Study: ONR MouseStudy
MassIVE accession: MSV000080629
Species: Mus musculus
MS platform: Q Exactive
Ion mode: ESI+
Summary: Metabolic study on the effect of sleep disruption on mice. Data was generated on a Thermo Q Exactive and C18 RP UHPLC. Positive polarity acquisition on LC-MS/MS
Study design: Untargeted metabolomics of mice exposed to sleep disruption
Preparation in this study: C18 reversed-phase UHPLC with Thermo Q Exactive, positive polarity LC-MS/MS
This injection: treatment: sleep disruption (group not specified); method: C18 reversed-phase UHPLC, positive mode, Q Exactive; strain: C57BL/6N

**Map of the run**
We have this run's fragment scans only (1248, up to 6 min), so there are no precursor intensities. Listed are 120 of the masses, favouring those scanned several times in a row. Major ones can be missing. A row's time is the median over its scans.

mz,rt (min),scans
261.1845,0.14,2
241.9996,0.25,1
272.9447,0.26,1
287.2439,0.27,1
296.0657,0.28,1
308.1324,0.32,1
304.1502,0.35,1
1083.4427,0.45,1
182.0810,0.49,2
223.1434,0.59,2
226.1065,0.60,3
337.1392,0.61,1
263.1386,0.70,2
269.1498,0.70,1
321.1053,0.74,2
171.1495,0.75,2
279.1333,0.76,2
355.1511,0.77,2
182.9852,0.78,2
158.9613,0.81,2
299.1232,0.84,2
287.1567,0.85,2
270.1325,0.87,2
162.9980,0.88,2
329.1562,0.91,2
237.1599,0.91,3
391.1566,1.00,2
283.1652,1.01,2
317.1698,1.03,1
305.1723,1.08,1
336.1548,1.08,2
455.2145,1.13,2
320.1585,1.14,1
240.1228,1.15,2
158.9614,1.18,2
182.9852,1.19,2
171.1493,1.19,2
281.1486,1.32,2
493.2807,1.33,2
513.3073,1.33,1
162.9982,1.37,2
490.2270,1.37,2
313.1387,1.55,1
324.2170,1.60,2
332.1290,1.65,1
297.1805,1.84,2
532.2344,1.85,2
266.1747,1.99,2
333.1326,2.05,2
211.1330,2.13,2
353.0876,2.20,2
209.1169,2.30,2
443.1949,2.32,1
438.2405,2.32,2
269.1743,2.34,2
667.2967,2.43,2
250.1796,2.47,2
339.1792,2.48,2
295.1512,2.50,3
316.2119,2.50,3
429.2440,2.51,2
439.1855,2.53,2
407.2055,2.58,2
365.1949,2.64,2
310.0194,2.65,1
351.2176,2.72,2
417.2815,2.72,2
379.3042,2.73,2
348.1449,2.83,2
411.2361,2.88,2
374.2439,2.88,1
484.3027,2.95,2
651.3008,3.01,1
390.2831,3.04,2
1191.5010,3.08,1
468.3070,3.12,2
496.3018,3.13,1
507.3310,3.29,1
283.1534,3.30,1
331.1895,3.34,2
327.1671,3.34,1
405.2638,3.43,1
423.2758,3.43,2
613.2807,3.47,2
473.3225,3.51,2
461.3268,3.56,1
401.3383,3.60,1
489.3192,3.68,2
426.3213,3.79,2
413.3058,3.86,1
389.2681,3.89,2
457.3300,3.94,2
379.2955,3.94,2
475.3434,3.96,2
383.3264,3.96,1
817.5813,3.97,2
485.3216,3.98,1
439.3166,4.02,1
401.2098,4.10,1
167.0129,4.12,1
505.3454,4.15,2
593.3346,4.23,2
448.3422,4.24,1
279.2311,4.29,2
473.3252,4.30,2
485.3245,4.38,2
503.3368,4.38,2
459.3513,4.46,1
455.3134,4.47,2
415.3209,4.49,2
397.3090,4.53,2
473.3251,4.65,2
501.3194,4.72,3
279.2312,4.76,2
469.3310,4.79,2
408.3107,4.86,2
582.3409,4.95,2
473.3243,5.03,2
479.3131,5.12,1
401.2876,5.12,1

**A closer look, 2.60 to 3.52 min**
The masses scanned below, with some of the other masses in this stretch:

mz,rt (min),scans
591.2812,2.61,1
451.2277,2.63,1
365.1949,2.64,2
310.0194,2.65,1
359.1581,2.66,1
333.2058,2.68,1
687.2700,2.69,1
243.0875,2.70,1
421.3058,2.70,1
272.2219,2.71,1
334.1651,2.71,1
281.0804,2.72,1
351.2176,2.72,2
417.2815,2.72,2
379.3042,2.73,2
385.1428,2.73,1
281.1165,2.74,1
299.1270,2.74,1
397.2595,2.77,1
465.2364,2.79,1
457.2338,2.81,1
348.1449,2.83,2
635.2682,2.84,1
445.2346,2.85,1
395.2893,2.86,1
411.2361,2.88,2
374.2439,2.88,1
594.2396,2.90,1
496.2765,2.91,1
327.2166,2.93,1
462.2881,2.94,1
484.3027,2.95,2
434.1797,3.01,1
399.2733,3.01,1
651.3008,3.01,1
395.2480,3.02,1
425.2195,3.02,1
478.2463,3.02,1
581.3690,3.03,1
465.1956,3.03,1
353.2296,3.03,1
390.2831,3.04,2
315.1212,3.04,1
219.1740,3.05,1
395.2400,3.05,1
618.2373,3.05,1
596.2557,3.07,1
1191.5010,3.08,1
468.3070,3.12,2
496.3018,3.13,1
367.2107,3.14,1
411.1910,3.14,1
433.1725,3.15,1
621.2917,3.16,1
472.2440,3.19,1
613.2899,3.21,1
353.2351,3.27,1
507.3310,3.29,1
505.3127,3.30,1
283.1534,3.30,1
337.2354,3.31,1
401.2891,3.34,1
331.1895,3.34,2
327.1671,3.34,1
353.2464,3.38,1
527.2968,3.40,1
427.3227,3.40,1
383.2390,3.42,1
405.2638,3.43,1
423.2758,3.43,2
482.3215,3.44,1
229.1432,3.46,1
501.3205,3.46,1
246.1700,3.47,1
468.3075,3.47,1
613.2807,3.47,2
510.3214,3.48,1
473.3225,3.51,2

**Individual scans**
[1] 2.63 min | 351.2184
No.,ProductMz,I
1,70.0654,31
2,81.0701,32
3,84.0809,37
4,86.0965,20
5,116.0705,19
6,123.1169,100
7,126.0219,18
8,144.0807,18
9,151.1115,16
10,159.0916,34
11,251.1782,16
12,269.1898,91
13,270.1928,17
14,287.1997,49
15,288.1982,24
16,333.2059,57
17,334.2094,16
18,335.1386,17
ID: Formula candidates: C21H27N4O+ 0.39. Small ions: 159.0916 C10H11N2+, 144.0807 C10H10N+, 123.1169 C9H15+, 116.0705 C5H10NO2+, 86.0965 C5H12N+, 84.0809 C5H10N+, 81.0701 C6H9+, 70.0654 C4H8N+. Often a marker: 159.0916 (tryptophan immonium), 86.0965 (leucine or isoleucine immonium), 84.0809 (lysine or pipecolate immonium); isomers are possible.

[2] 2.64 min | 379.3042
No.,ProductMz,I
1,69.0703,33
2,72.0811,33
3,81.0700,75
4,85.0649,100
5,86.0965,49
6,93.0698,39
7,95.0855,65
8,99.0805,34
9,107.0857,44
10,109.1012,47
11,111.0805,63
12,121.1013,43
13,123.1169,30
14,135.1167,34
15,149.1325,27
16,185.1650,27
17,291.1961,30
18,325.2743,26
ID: Losses from the precursor: 3 H2O to 325.2743. Small ions: 149.1325 C11H17+, 135.1167 C10H15+, 123.1169 C9H15+, 109.1012 C8H13+, 107.0857 C8H11+, 95.0855 C7H11+, 93.0698 C7H9+, 86.0965 C5H12N+, 81.0700 C6H9+, 72.0811 C4H10N+, 69.0703 C5H9+. Often a marker: 86.0965 (leucine or isoleucine immonium); isomers are possible.

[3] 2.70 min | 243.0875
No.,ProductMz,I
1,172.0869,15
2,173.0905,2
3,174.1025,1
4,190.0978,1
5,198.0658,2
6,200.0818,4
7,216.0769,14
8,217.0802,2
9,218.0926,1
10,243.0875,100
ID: Level 2: lumichrome | C12H10N4O2 | [M+H]+ | Cc1cc2nc3[nH]c(=O)[nH]c(=O)c3nc2cc1C A positional isomer or stereoisomer could give the same spectrum.
Assigned peaks:
- 172.0869 C10H10N3+ (C2HNO2 lost)
- 198.0658 C11H8N3O+ (CH3NO lost)
- 200.0818 C11H10N3O+ (HNCO lost)
- 216.0769 C11H10N3O2+ (HCN lost)
- 243.0875 C12H11N4O2+ (precursor)

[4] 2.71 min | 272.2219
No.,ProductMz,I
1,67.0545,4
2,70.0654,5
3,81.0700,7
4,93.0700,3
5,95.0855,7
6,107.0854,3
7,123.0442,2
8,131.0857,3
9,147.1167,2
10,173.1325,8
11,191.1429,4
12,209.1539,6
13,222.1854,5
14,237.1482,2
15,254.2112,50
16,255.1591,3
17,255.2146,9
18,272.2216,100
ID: C15H30NO3+; most likely C15H29NO3 as [M+H]+. No structure assigned.
Assigned peaks:
- 67.0545 C5H7+
- 70.0654 C4H8N+
- 81.0700 C6H9+ (C9H21NO3 lost)
- 93.0700 C7H9+
- 95.0855 C7H11+ (C8H19NO3 lost)
- 107.0854 C8H11+
- 123.0442 C7H7O2+
- 131.0857 C10H11+
- 147.1167 C11H15+
- 173.1325 C13H17+
- 191.1429 C13H19O+
- 209.1539 C13H21O2+
- 222.1854 C14H24NO+
- 254.2112 C15H28NO2+ (H2O lost)
- 272.2216 C15H30NO3+ (precursor)
Possible structures for C15H29NO3 [M+H]+ (probability):
- COC(=O)CCCCCCCC1CCC(O)C(C)N1 (0.40)
- other (0.60)

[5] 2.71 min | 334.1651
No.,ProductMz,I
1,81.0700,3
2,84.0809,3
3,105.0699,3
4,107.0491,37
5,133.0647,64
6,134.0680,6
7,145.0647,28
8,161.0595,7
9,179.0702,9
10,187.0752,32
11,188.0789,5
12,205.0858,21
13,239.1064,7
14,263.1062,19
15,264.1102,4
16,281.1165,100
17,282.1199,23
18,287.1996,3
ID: C18H24NO5+; most likely C18H20O5 as [M+NH4]+. No structure assigned.
Assigned peaks:
- 107.0491 C7H7O+
- 133.0647 C9H9O+
- 145.0647 C10H9O+ (C8H15NO4 lost)
- 161.0595 C10H9O2+ (C8H15NO3 lost)
- 179.0702 C10H11O3+ (C8H13NO2 lost)
- 187.0752 C12H11O2+ (C6H13NO3 lost)
- 205.0858 C12H13O3+ (C6H11NO2 lost)
- 239.1064 C16H15O2+
- 263.1062 C18H15O2+
- 281.1165 C18H17O3+ (2 H2O + NH3 lost)

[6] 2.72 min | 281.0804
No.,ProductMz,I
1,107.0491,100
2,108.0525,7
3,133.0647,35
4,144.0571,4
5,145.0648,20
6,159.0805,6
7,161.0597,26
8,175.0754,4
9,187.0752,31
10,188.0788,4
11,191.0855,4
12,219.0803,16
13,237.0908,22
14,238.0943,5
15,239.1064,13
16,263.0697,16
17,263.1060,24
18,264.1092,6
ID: The ion is C17H13O4+.
Assigned peaks:
- 107.0491 C7H7O+ (C10H6O3 lost)
- 133.0647 C9H9O+ (C8H4O3 lost)
- 145.0648 C10H9O+ (C7H4O3 lost)
- 161.0597 C10H9O2+ (C7H4O2 lost)
- 191.0855 C15H11+ (C2H2O4 lost)
- 219.0803 C16H11O+ (CH2O3 lost)
- 237.0908 C16H13O2+ (CO2 lost)
- 263.0697 C17H11O3+ (H2O lost)

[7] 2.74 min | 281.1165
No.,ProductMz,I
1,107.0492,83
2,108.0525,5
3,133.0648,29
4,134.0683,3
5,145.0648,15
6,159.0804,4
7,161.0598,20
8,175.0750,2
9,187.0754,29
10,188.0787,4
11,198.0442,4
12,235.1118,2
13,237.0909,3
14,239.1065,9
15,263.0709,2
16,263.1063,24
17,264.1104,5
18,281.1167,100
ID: Comes out with scan 5, and together they fit one molecule, C18H20O5, as [M+NH4]+ there and [M+H-2H2O]+ here. The ion is then C18H17O3+.
Assigned peaks:
- 107.0492 C7H7O+ (C11H10O2 lost)
- 133.0648 C9H9O+ (C9H8O2 lost)
- 145.0648 C10H9O+ (C8H8O2 lost)
- 159.0804 C11H11O+ (C7H6O2 lost)
- 161.0598 C10H9O2+ (C8H8O lost)
- 187.0754 C12H11O2+ (C6H6O lost)
- 239.1065 C16H15O2+ (C2H2O lost)
- 263.1063 C18H15O2+ (H2O lost)
- 281.1167 C18H17O3+ (precursor)

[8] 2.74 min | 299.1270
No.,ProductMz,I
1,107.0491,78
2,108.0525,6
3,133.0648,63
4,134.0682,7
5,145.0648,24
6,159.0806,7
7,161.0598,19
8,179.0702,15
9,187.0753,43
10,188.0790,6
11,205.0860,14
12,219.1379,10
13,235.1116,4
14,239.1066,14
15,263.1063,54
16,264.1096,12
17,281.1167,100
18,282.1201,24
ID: Appears at about the same time as scan 5, and the two masses fit one molecule, C18H20O5, as [M+NH4]+ there and [M+H-H2O]+ here. From this scan alone: Level 3: C18H18O4 | [M+H]+ | Enterolactone or isomer | O=C1OCC(Cc2cccc(O)c2)C1Cc1cccc(O)c1.
Assigned peaks:
- 107.0491 C7H7O+ (C11H12O3 lost)
- 133.0648 C9H9O+ (C9H10O3 lost)
- 145.0648 C10H9O+ (C8H10O3 lost)
- 159.0806 C11H11O+ (C7H8O3 lost)
- 161.0598 C10H9O2+ (C8H10O2 lost)
- 179.0702 C10H11O3+ (C8H8O lost)
- 187.0753 C12H11O2+ (C6H8O2 lost)
- 205.0860 C12H13O3+ (C6H6O lost)
- 235.1116 C17H15O+ (CH2O2 + H2O lost)
- 239.1066 C16H15O2+ (C2H4O2 lost)
- 263.1063 C18H15O2+ (2 H2O lost)
- 281.1167 C18H17O3+ (H2O lost)

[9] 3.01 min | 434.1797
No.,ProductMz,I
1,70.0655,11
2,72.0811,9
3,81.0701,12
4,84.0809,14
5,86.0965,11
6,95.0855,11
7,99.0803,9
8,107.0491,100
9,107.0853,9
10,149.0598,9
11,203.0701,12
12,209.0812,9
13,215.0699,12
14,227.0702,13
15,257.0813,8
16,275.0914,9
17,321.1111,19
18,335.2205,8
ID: C22H28NO8+; most likely C22H24O8 as [M+NH4]+. No structure assigned. This scan alone may not settle the call.
Assigned peaks:
- 81.0701 C6H9+
- 95.0855 C7H11+
- 99.0803 C6H11O+
- 107.0491 C7H7O+
- 107.0853 C8H11+
- 149.0598 C9H9O2+
- 203.0701 C12H11O3+
- 209.0812 C11H13O4+
- 215.0699 C13H11O3+
- 227.0702 C14H11O3+
- 257.0813 C15H13O4+ (C7H15NO4 lost)
- 275.0914 C15H15O5+ (C7H13NO3 lost)
- 321.1111 C20H17O4+

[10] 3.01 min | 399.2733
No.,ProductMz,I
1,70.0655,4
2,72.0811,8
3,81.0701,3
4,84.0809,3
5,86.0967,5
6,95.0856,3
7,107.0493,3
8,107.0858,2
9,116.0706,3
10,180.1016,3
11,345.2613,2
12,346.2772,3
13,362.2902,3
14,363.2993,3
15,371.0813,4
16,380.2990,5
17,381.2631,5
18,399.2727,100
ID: Losses from the precursor: H2O to 381.2631. Small ions: 116.0706 C5H10NO2+, 107.0858 C8H11+, 95.0856 C7H11+, 86.0967 C5H12N+, 84.0809 C5H10N+, 81.0701 C6H9+, 72.0811 C4H10N+, 70.0655 C4H8N+. Often a marker: 86.0967 (leucine or isoleucine immonium), 84.0809 (lysine or pipecolate immonium), 70.0655 (proline immonium); isomers are possible.

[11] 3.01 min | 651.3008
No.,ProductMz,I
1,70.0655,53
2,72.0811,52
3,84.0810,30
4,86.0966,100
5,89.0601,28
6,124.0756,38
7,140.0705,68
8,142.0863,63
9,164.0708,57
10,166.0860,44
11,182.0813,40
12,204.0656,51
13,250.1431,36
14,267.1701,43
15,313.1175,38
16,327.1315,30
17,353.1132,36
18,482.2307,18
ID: C34H43N4O9+; most likely C34H42N4O9 as [M+H]+. No structure assigned. This scan alone may not settle the call.
Assigned peaks:
- 70.0655 C4H8N+
- 72.0811 C4H10N+
- 84.0810 C5H10N+
- 86.0966 C5H12N+
- 124.0756 C7H10NO+
- 140.0705 C7H10NO2+
- 142.0863 C7H12NO2+
- 164.0708 C9H10NO2+
- 166.0860 C9H12NO2+
- 182.0813 C9H12NO3+
- 204.0656 C11H10NO3+
- 250.1431 C14H20NO3+
- 267.1701 C14H23N2O3+
- 313.1175 C17H17N2O4+
- 353.1132 C19H17N2O5+
Possible structures for C34H42N4O9 [M+H]+ (probability):
- COC(=O)C1C(=O)c2c([nH]c(CC3NC(=O)C(C)=C3CCO)c2C)C1c1[nH]c(CC2NC(=O)C(CCO)=C2C)c(C)c1CCC(=O)O (in silico) (0.14)
- other (0.86)

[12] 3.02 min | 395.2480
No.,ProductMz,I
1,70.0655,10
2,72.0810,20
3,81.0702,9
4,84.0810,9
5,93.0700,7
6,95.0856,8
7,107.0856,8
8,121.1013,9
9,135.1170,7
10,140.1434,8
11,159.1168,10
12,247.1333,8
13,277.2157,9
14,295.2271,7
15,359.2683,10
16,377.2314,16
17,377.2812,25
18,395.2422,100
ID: Small ions: 159.1168 C12H15+, 140.1434 C9H18N+, 135.1170 C10H15+, 107.0856 C8H11+, 95.0856 C7H11+, 93.0700 C7H9+, 84.0810 C5H10N+, 81.0702 C6H9+, 72.0810 C4H10N+, 70.0655 C4H8N+. Often a marker: 84.0810 (lysine or pipecolate immonium), 70.0655 (proline immonium); isomers are possible.

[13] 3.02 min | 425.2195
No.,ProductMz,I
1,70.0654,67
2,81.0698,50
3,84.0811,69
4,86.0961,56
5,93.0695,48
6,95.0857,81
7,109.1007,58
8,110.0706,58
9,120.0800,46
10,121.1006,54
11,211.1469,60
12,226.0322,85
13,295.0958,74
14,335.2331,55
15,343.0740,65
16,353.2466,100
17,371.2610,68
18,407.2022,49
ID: Small ions: 110.0706 C5H8N3+, 109.1007 C8H13+, 95.0857 C7H11+, 93.0695 C7H9+, 86.0961 C5H12N+, 84.0811 C5H10N+, 81.0698 C6H9+, 70.0654 C4H8N+. Often a marker: 110.0706 (histidine immonium), 86.0961 (leucine or isoleucine immonium), 84.0811 (lysine or pipecolate immonium); isomers are possible.

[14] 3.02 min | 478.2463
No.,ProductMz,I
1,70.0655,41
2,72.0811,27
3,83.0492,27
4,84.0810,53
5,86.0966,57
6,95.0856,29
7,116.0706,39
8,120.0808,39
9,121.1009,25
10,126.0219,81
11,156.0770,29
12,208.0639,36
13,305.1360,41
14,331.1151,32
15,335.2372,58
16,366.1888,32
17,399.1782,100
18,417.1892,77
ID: Small ions: 120.0808 C8H10N+, 116.0706 C5H10NO2+, 95.0856 C7H11+, 86.0966 C5H12N+, 84.0810 C5H10N+, 72.0811 C4H10N+, 70.0655 C4H8N+. Often a marker: 120.0808 (phenylalanine immonium), 86.0966 (leucine or isoleucine immonium), 84.0810 (lysine or pipecolate immonium); isomers are possible.

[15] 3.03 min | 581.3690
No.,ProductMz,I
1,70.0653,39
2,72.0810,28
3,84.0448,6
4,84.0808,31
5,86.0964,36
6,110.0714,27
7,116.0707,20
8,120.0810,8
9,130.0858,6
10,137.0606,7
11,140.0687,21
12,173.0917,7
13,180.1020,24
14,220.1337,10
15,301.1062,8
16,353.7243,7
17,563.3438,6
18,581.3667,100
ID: Small ions: 173.0917 C7H13N2O3+, 120.0810 C8H10N+, 116.0707 C5H10NO2+, 86.0964 C5H12N+, 84.0808 C5H10N+, 84.0448 C4H6NO+, 72.0810 C4H10N+, 70.0653 C4H8N+. Often a marker: 120.0810 (phenylalanine immonium), 86.0964 (leucine or isoleucine immonium), 84.0808 (lysine or pipecolate immonium); isomers are possible.

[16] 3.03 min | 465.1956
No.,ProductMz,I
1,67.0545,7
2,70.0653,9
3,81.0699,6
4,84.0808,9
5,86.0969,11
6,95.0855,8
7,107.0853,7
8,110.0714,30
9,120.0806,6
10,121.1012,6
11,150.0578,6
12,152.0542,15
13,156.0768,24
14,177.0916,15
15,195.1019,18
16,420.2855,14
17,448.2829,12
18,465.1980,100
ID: Best ion formula, uncertain: C21H29N4O8+. The call may need more than this one scan.
Assigned peaks:
- 67.0545 C5H7+
- 70.0653 C4H8N+
- 81.0699 C6H9+
- 84.0808 C5H10N+
- 86.0969 C5H12N+
- 95.0855 C7H11+
- 107.0853 C8H11+
- 110.0714 C5H8N3+
- 120.0806 C8H10N+
- 156.0768 C6H10N3O2+
- 177.0916 C11H13O2+
- 195.1019 C11H15O3+
- 465.1980 C21H29N4O8+ (precursor)
Possible structures for C21H28N4O8 [M+H]+ (probability):
- CC(NC(=O)C(CC(=O)O)NC(=O)C1CCCN1C(=O)C(N)Cc1ccc(O)cc1)C(=O)O (in silico) (0.10)
- other (0.90)

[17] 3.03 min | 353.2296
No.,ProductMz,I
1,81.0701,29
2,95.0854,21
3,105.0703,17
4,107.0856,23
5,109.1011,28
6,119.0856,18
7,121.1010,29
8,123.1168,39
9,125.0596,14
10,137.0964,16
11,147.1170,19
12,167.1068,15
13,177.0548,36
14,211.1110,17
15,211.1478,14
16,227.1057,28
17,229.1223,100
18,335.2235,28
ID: Small ions: 147.1170 C11H15+, 123.1168 C9H15+, 119.0856 C9H11+, 109.1011 C8H13+, 107.0856 C8H11+, 105.0703 C8H9+, 95.0854 C7H11+, 81.0701 C6H9+.

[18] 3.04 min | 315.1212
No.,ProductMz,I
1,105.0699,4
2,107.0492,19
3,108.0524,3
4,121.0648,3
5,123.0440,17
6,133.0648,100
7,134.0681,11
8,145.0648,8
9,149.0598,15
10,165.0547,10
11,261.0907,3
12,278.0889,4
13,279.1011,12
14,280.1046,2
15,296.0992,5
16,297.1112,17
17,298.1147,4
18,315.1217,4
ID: C18H19O5+; most likely C18H18O5 as [M+H]+. No structure assigned.
Assigned peaks:
- 107.0492 C7H7O+
- 123.0440 C7H7O2+ (C11H12O3 lost)
- 133.0648 C9H9O+ (C9H10O4 lost)
- 145.0648 C10H9O+ (C8H10O4 lost)
- 149.0598 C9H9O2+ (C9H10O3 lost)
- 165.0547 C9H9O3+ (C9H10O2 lost)
- 279.1011 C18H15O3+ (2 H2O lost)
- 297.1112 C18H17O4+ (H2O lost)
- 315.1217 C18H19O5+ (precursor)
Possible structures for C18H18O5 [M+H]+ (probability):
- 5-Hydroxyenterolactone, O=C1OCC(Cc2cccc(O)c2)C1Cc1cc(O)cc(O)c1 (0.26)
- 4'-Hydroxyenterolactone, O=C1OCC(Cc2ccc(O)c(O)c2)C1Cc1cccc(O)c1 (0.10)
- 4-Hydroxyenterolactone, O=C1OCC(Cc2cccc(O)c2)C1Cc1ccc(O)c(O)c1 (0.08)
- 6'-Hydroxyenterolactone, O=C1OCC(Cc2cc(O)ccc2O)C1Cc1cccc(O)c1 (0.04)
- 6-Hydroxyenterolactone, O=C1OCC(Cc2cccc(O)c2)C1Cc1cc(O)ccc1O (0.04)
- other (0.48)

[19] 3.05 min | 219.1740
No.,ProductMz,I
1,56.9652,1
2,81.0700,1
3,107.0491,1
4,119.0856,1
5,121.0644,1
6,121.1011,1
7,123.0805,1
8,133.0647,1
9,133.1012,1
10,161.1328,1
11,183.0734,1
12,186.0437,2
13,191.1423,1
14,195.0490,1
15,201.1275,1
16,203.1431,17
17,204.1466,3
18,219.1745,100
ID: Best ion formula, uncertain: C15H23O+.
Assigned peaks:
- 81.0700 C6H9+ (C9H14O lost)
- 107.0491 C7H7O+ (C8H16 lost)
- 119.0856 C9H11+ (C6H12O lost)
- 133.1012 C10H13+ (C5H10O lost)
- 161.1328 C12H17+ (C3H6O lost)
- 191.1423 C13H19O+ (C2H4 lost)
- 203.1431 C14H19O+ (CH4 lost)
- 219.1745 C15H23O+ (precursor)
Possible structures for C15H22O [M+H]+ (probability):
- 3,5-Di-tert-butylbenzaldehyde, CC(C)(C)c1cc(C=O)cc(C(C)(C)C)c1 (0.38)
- other (0.62)

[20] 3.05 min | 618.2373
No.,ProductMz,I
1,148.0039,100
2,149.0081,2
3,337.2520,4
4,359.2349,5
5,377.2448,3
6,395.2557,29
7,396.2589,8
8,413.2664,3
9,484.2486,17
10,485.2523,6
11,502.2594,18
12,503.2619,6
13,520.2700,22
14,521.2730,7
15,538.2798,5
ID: [M+Na]+ of C26H45NO10S2; a weak lead is 3-Sulfocholyltaurine, CC(CCC(=O)NCCS(=O)(=O)O)C1CCC2C3C(O)CC4CC(OS(=O)(=O)O)CCC4(C)C3CC(O)C12C or something close to it.
Assigned peaks:
- 520.2700 C26H43NNaO6S+ (H2O4S lost)
- 538.2798 C26H45NNaO7S+ (SO3 lost)
Possible structures for C26H45NO10S2 [M+Na]+ (probability):
- 3-Sulfocholyltaurine, CC(CCC(=O)NCCS(=O)(=O)O)C1CCC2C3C(O)CC4CC(OS(=O)(=O)O)CCC4(C)C3CC(O)C12C (0.14)
- CC(CCC(=O)NCCS(=O)(=O)O)C1CCC2C3C(OS(=O)(=O)O)CC4CC(O)CCC4(C)C3CC(O)C12C (0.09)
- CC(CCC(=O)NCCS(=O)(=O)O)C1CCC2C3C(OS(=O)(=O)O)C(O)C4CC(O)CCC4(C)C3CCC12C (0.07)
- other (0.70)

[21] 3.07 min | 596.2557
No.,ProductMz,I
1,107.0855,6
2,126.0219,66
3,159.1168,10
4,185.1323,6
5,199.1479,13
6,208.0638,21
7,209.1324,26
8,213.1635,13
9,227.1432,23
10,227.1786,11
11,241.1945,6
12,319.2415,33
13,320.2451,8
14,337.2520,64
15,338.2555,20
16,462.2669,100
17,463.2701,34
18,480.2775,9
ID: Comes out with scan 20, and the two masses fit one molecule, C26H45NO10S2, as [M+Na]+ there and [M+H]+ here. [M+H]+ of C26H45NO10S2; a weak lead is 3-Sulfocholyltaurine, CC(CCC(=O)NCCS(=O)(=O)O)C1CCC2C3C(O)CC4CC(OS(=O)(=O)O)CCC4(C)C3CC(O)C12C or something close to it.
Assigned peaks:
- 107.0855 C8H11+
- 126.0219 C2H8NO3S+
- 159.1168 C12H15+
- 185.1323 C14H17+
- 199.1479 C15H19+
- 208.0638 C7H14NO4S+
- 209.1324 C16H17+
- 213.1635 C16H21+
- 227.1432 C16H19O+
- 227.1786 C17H23+
- 241.1945 C18H25+
- 319.2415 C24H31+
- 337.2520 C24H33O+
- 462.2669 C22H40NO9+ (C4H6OS2 lost)
- 480.2775 C22H42NO10+ (C4H4S2 lost)
Possible structures for C26H45NO10S2 [M+H]+ (probability):
- 3-Sulfocholyltaurine, CC(CCC(=O)NCCS(=O)(=O)O)C1CCC2C3C(O)CC4CC(OS(=O)(=O)O)CCC4(C)C3CC(O)C12C (0.40)
- CC(CCC(=O)NCCS(=O)(=O)O)C1CCC2C3C(OS(=O)(=O)O)CC4CC(O)CCC4(C)C3CC(O)C12C (0.13)
- CC(CCC(=O)NCCS(=O)(=O)O)C1CCC2C3C(OS(=O)(=O)O)C(O)C4CC(O)CCC4(C)C3CCC12C (0.06)
- other (0.41)

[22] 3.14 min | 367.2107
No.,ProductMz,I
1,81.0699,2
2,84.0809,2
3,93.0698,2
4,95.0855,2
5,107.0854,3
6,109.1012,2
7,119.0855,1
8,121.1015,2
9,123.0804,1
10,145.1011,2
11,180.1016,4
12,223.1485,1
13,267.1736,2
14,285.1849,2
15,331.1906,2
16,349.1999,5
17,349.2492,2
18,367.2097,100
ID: Formula candidates: C21H27N4O2+ 0.33. Losses from the precursor: H2O to 349.1999, 2 H2O to 331.1906. Small ions: 145.1011 C11H13+, 119.0855 C9H11+, 109.1012 C8H13+, 107.0854 C8H11+, 95.0855 C7H11+, 93.0698 C7H9+, 84.0809 C5H10N+, 81.0699 C6H9+. Often a marker: 84.0809 (lysine or pipecolate immonium); isomers are possible.

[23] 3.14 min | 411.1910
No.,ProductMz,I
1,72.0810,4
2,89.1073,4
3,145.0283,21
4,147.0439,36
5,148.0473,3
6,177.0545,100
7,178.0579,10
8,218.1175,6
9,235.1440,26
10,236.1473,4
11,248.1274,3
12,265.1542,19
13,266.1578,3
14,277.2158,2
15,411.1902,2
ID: Likely COc1cc(C=CC(=O)NCCCCNC(=O)C=Cc2ccc(O)cc2)ccc1O (C23H26N2O5, [M+H]+).
Assigned peaks:
- 145.0283 C9H5O2+
- 147.0439 C9H7O2+ coumaroyl acylium
- 177.0545 C10H9O3+ feruloyl acylium
- 218.1175 C13H16NO2+ (C10H11NO3 lost)
- 235.1440 C13H19N2O2+ (C10H8O3 lost)
- 265.1542 C14H21N2O3+ (C9H6O2 lost)
- 411.1902 C23H27N2O5+ (precursor)
Possible structures for C23H26N2O5 [M+H]+ (probability):
- COc1cc(C=CC(=O)NCCCCNC(=O)C=Cc2ccc(O)cc2)ccc1O (0.72)
- Coumaroyl feruloylputrescine, COc1cc(C=CC(=O)N(CCCCN)C(=O)C=Cc2ccc(O)cc2)ccc1O (0.04)
- other (0.24)

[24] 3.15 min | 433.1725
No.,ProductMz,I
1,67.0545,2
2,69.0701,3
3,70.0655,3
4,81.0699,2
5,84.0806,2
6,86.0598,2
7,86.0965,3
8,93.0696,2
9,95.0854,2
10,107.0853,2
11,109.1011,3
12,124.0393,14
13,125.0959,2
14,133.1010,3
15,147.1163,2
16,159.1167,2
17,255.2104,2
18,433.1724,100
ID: Comes out with scan 23, and the two masses fit one molecule, C23H26N2O5, as [M+H]+ there and [M+Na]+ here. [M+Na]+ of C23H26N2O5; best candidate, uncertain: COc1cc(C=CC(=O)NCCCCNC(=O)C=Cc2ccc(O)cc2)ccc1O. This ion alone may not settle the call.
Assigned peaks:
- 67.0545 C5H7+
- 69.0701 C5H9+
- 70.0655 C4H8N+
- 81.0699 C6H9+
- 84.0806 C5H10N+
- 86.0598 C4H8NO+
- 86.0965 C5H12N+
- 93.0696 C7H9+
- 95.0854 C7H11+
- 107.0853 C8H11+
- 109.1011 C8H13+
- 124.0393 C6H6NO2+
- 125.0959 C8H13O+
- 133.1010 C10H13+
- 147.1163 C11H15+
- 159.1167 C12H15+
- 433.1724 C23H26N2NaO5+ (precursor)

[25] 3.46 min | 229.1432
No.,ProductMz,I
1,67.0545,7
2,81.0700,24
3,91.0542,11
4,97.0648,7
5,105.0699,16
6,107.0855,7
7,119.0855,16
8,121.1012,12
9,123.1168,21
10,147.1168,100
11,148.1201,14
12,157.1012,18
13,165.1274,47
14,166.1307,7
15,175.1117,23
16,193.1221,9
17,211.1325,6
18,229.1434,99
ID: Tentative: FA 12:2;O2 (C12H20O4, [M+H]+). The places of the oxygens and of any double bond are not determined.
Assigned peaks:
- 67.0545 C5H7+ (C7H14O4 lost)
- 81.0700 C6H9+ (C6H12O4 lost)
- 91.0542 C7H7+
- 97.0648 C6H9O+ (C6H12O3 lost)
- 105.0699 C8H9+
- 107.0855 C8H11+ (C4H10O4 lost)
- 119.0855 C9H11+
- 123.1168 C9H15+ (C3H6O4 lost)
- 147.1168 C11H15+
- 157.1012 C12H13+
- 165.1274 C11H17O+ (CH2O2 + H2O lost)
- 175.1117 C12H15O+ (3 H2O lost)
- 193.1221 C12H17O2+ (2 H2O lost)
- 229.1434 C12H21O4+ (precursor)

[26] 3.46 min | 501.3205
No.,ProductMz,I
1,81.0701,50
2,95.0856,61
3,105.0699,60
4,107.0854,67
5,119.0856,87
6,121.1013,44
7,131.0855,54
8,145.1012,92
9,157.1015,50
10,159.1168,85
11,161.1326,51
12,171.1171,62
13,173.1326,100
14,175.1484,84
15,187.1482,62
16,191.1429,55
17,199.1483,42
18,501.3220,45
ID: Small ions: 173.1326 C13H17+, 171.1171 C13H15+, 161.1326 C12H17+, 159.1168 C12H15+, 157.1015 C12H13+, 145.1012 C11H13+, 131.0855 C10H11+, 119.0856 C9H11+, 107.0854 C8H11+, 105.0699 C8H9+, 95.0856 C7H11+, 81.0701 C6H9+.

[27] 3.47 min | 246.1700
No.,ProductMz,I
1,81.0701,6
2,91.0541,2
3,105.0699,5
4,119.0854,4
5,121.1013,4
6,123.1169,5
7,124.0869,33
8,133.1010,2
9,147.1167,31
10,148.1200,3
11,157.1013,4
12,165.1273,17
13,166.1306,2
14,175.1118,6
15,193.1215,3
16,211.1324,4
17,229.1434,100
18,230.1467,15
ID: Elutes with scan 25, and the two masses fit one molecule, C12H20O4, as [M+H]+ there and [M+NH4]+ here. A weak lead: FA 12:2;O2, C12H20O4, [M+NH4]+.
Assigned peaks:
- 81.0701 C6H9+ (C6H15NO4 lost)
- 105.0699 C8H9+
- 123.1169 C9H15+ (C3H9NO4 lost)
- 147.1167 C11H15+
- 165.1273 C11H17O+
- 175.1118 C12H15O+
- 211.1324 C12H19O3+ (H2O + NH3 lost)
- 229.1434 C12H21O4+ (NH3 lost)

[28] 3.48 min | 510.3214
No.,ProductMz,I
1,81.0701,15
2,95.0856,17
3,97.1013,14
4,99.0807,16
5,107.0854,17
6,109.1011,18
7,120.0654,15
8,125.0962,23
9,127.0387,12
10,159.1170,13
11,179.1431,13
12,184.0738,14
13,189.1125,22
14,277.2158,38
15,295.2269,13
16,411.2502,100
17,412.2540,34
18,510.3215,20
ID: Small ions: 159.1170 C12H15+, 120.0654 C4H10NO3+, 109.1011 C8H13+, 107.0854 C8H11+, 97.1013 C7H13+, 95.0856 C7H11+, 81.0701 C6H9+.

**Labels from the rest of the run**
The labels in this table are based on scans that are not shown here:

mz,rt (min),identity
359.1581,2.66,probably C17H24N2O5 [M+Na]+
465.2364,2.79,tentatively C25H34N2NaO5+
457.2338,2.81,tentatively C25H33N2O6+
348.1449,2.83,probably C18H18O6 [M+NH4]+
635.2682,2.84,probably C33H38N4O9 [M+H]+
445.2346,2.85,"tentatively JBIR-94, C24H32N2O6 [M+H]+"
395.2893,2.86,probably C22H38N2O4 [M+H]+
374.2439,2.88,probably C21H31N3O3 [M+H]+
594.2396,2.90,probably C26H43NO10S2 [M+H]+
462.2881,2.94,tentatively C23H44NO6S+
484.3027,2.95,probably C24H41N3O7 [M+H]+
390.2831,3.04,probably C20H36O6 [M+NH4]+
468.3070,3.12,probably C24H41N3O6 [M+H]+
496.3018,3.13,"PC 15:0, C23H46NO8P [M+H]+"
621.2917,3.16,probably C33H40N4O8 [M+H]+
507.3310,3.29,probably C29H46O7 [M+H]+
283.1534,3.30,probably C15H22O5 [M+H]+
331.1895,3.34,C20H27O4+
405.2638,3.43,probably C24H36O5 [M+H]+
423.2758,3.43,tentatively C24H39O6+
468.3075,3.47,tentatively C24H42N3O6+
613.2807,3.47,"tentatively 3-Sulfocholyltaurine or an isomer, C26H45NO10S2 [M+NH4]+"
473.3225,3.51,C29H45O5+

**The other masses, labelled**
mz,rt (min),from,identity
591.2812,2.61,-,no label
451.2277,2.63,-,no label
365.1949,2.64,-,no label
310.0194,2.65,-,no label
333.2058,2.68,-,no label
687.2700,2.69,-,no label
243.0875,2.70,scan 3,"putatively lumichrome, C12H10N4O2 [M+H]+"
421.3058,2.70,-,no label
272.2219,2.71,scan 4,probably C15H29NO3 [M+H]+
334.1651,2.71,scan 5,probably C18H20O5 [M+NH4]+
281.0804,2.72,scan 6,C17H13O4+
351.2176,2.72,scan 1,no label
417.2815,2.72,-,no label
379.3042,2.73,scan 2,no label
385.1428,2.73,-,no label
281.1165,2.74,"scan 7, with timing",probably [M+H-H2O]+ of the molecule that gives 299.1270 (tentatively Enterolactone or an isomer)
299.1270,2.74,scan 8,"tentatively Enterolactone or an isomer, C18H18O4 [M+H]+"
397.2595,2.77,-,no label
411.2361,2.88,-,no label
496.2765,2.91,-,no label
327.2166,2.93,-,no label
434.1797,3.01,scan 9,probably C22H24O8 [M+NH4]+
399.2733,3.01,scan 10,no label
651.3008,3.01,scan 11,probably C34H42N4O9 [M+H]+
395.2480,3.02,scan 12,no label
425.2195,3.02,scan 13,no label
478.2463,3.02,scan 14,no label
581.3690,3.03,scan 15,no label
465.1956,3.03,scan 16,tentatively C21H29N4O8+
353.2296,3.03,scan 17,no label
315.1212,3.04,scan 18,probably C18H18O5 [M+H]+
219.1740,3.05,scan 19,tentatively C15H23O+
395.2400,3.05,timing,probably [M+Na]+ of the molecule that gives 390.2831 (C20H36O6)
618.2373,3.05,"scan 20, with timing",probably [M+Na]+ of the molecule that gives 596.2557 (tentatively 3-Sulfocholyltaurine or an isomer)
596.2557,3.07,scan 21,"tentatively 3-Sulfocholyltaurine or an isomer, C26H45NO10S2 [M+H]+"
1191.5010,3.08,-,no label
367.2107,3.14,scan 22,no label
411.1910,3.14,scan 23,"likely COc1cc(C=CC(=O)NCCCCNC(=O)C=Cc2ccc(O)cc2)ccc1O, C23H26N2O5 [M+H]+"
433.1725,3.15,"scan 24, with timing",probably [M+Na]+ of the molecule that gives 411.1910 (C23H26N2O5)
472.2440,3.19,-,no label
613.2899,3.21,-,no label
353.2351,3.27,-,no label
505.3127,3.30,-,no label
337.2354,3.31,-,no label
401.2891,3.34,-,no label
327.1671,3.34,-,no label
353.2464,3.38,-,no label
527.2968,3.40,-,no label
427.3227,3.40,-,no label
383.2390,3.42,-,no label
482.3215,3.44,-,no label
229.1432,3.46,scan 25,"tentatively FA 12:2;O2 or an isomer, C12H20O4 [M+H]+"
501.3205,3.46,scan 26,no label
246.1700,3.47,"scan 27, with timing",probably [M+NH4]+ of the molecule that gives 229.1432 (tentatively FA 12:2;O2 or an isomer)
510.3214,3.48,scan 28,no label

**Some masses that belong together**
- At 2.74 min, 2 masses probably come from one molecule, tentatively Enterolactone or an isomer (C18H18O4): 299.1270 [M+H]+ and 281.1165 [M+H-H2O]+.
- At 3.04 min, 2 masses probably come from one molecule, C20H36O6: 390.2831 [M+NH4]+ and 395.2400 [M+Na]+.
- At 3.07 min, 2 masses probably come from one molecule, tentatively 3-Sulfocholyltaurine or an isomer (C26H45NO10S2): 596.2557 [M+H]+ and 618.2373 [M+Na]+.
- At 3.14 min, 2 masses probably come from one molecule, likely COc1cc(C=CC(=O)NCCCCNC(=O)C=Cc2ccc(O)cc2)ccc1O (C23H26N2O5): 411.1910 [M+H]+ and 433.1725 [M+Na]+.
- At 3.46 min, 2 masses probably come from one molecule, tentatively FA 12:2;O2 or an isomer (C12H20O4): 229.1432 [M+H]+ and 246.1700 [M+NH4]+.